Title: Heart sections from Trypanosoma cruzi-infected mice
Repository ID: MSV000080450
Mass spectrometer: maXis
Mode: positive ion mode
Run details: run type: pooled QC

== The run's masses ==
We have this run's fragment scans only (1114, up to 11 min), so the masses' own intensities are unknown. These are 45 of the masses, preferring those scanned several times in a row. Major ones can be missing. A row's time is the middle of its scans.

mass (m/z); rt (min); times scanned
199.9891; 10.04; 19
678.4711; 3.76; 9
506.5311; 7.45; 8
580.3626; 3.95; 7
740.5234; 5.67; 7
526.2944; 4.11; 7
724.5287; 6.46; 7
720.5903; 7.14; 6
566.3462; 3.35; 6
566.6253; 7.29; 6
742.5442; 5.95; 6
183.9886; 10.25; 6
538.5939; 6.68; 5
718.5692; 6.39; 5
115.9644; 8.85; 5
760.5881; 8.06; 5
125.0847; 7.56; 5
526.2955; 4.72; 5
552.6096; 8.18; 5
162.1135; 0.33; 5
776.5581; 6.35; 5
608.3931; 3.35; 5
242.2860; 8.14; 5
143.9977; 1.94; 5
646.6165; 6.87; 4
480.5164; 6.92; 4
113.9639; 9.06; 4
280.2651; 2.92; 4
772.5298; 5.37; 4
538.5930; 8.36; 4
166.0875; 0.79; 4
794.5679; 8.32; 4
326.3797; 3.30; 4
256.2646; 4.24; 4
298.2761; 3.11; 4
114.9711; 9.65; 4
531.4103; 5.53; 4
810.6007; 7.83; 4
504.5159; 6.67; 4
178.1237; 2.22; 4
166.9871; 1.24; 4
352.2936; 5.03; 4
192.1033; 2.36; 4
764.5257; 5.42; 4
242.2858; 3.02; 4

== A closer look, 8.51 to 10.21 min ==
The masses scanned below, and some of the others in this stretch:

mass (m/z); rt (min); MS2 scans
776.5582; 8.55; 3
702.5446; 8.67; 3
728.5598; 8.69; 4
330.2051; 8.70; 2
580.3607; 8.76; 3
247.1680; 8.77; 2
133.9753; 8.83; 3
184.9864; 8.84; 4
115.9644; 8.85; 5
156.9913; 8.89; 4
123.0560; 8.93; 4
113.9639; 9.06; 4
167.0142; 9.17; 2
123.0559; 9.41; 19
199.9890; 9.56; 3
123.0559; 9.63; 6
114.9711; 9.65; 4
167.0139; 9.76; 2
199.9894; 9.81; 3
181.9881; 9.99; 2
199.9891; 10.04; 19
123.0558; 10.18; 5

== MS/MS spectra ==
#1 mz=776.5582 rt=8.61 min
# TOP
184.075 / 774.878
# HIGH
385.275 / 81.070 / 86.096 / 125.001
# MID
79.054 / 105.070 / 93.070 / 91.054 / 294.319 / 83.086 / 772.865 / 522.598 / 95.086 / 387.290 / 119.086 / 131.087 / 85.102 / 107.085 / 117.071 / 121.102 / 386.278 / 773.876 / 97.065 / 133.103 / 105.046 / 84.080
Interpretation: Composition C45H79NO7P+; not identified further. Likely class: Glycerophospholipids.
Peak formulas, by exact mass:
79.054 C6H7+
81.070 C6H9+
83.086 C6H11+
84.080 C5H10N+
85.102 C6H13+
86.096 C5H12N+
91.054 C7H7+
93.070 C7H9+
95.086 C7H11+
97.065 C6H9O+
105.070 C8H9+
107.085 C8H11+
117.071 C9H9+
119.086 C9H11+
121.102 C9H13+
131.087 C10H11+
133.103 C10H13+
294.319 C20H40N+
387.290 C25H39O3+

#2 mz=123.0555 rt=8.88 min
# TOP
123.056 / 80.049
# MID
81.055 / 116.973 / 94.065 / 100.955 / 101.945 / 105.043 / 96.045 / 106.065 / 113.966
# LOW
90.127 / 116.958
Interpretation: C6H7N2O+; most likely C6H6N2O as [M+H]+. No structure assigned.
Ranked candidates for C6H6N2O [M+H]+:
Nicotinamide, NC(=O)c1cccnc1 10%
not listed 90%
Peak formulas, by exact mass:
80.049 C5H6N+
96.045 C5H6NO+
123.056 C6H7N2O+ precursor

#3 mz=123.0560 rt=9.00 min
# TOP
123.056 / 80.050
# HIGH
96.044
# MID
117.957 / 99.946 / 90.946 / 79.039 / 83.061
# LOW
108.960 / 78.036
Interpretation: Nicotinamide, NC(=O)c1cccnc1; C6H6N2O, [M+H]+. No standard was run. Likely class: Pyridines and derivatives.
Ranked candidates for C6H6N2O [M+H]+:
Nicotinamide, NC(=O)c1cccnc1 95%
not listed 5%
Peak formulas, by exact mass:
78.036 C5H4N+
80.050 C5H6N+
96.044 C5H6NO+
123.056 C6H7N2O+ precursor

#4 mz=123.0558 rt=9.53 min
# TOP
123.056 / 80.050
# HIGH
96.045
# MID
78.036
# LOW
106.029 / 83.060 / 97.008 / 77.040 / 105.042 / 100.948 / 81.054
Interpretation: Putatively Nicotinamide (C6H6N2O, [M+H]+): c1(C(N)=O)cccnc1 The isomer Isonicotinamide (NC(=O)c1ccncc1) fits about as well. Compound class: Organoheterocyclic compounds > Pyridines and derivatives.
Peak formulas, by exact mass:
80.050 C5H6N+
96.045 C5H6NO+
106.029 C6H4NO+
123.056 C6H7N2O+ precursor

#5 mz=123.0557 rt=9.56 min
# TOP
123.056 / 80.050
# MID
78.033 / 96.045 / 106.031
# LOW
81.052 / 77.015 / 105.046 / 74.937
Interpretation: Nicotinamide, NC(=O)c1cccnc1; C6H6N2O, [M+H]+. No standard was run. Likely class: Pyridines and derivatives.
Ranked candidates for C6H6N2O [M+H]+:
Nicotinamide, NC(=O)c1cccnc1 90%
not listed 10%
Peak formulas, by exact mass:
78.033 C5H4N+
80.050 C5H6N+
96.045 C5H6NO+
106.031 C6H4NO+
123.056 C6H7N2O+ precursor

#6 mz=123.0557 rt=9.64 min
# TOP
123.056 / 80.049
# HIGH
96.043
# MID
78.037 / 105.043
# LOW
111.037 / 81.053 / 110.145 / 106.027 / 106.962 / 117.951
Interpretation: Nicotinamide, NC(=O)c1cccnc1; C6H6N2O, [M+H]+. No standard was run. Likely class: Pyridines and derivatives.
Ranked candidates for C6H6N2O [M+H]+:
Nicotinamide, NC(=O)c1cccnc1 91%
not listed 9%
Peak formulas, by exact mass:
80.049 C5H6N+
96.043 C5H6NO+
105.043 C6H5N2+
123.056 C6H7N2O+ precursor

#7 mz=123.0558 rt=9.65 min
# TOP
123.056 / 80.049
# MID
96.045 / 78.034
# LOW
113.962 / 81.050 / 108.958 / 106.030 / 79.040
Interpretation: Nicotinamide, NC(=O)c1cccnc1; C6H6N2O, [M+H]+. No standard was run. Likely class: Pyridines and derivatives.
Ranked candidates for C6H6N2O [M+H]+:
Nicotinamide, NC(=O)c1cccnc1 90%
not listed 10%
Peak formulas, by exact mass:
78.034 C5H4N+
80.049 C5H6N+
96.045 C5H6NO+
123.056 C6H7N2O+ precursor

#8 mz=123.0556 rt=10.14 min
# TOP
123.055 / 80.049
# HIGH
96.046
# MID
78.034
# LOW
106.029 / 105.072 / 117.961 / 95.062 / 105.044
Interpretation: Nicotinamide, NC(=O)c1cccnc1; C6H6N2O, [M+H]+. No standard was run. Likely class: Pyridines and derivatives.
Ranked candidates for C6H6N2O [M+H]+:
Nicotinamide, NC(=O)c1cccnc1 90%
not listed 10%
Peak formulas, by exact mass:
78.034 C5H4N+
80.049 C5H6N+
96.046 C5H6NO+
106.029 C6H4NO+
123.055 C6H7N2O+ precursor

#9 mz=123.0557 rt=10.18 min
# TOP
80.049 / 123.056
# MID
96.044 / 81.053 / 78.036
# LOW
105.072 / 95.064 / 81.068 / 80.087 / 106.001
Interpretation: Nicotinamide, C6H6N2O, [M+H]+, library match (level 2). SMILES NC(=O)c1cccnc1 Ambiguous: Isonicotinamide (NC(=O)c1ccncc1) fits too. Compound class: Pyridines and derivatives.
Peak formulas, by exact mass:
78.036 C5H4N+
80.049 C5H6N+
96.044 C5H6NO+
123.056 C6H7N2O+ precursor

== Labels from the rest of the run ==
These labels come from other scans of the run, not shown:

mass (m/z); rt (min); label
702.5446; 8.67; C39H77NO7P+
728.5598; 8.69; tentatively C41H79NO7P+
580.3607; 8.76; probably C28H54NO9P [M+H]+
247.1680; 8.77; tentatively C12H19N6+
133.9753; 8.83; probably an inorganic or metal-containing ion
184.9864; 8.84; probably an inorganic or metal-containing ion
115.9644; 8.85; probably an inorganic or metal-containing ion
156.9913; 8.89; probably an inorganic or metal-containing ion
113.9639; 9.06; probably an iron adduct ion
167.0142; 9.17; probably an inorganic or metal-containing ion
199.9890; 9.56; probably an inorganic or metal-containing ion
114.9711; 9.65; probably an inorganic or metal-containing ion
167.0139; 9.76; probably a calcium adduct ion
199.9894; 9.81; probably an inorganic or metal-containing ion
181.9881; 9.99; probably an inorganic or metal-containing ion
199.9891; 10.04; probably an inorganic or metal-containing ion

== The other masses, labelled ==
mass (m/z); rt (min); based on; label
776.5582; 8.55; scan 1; C45H79NO7P+
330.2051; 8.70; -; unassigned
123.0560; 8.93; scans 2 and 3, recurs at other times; Nicotinamide, C6H6N2O [M+H]+ (perhaps background, or a peak's tail)
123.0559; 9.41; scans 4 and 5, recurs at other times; putatively Nicotinamide or an isomer, C6H6N2O [M+H]+ (perhaps background, or a peak's tail)
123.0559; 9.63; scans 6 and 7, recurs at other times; Nicotinamide, C6H6N2O [M+H]+ (perhaps background, or a peak's tail)
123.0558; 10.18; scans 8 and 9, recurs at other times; Nicotinamide, C6H6N2O [M+H]+ (perhaps background, or a peak's tail)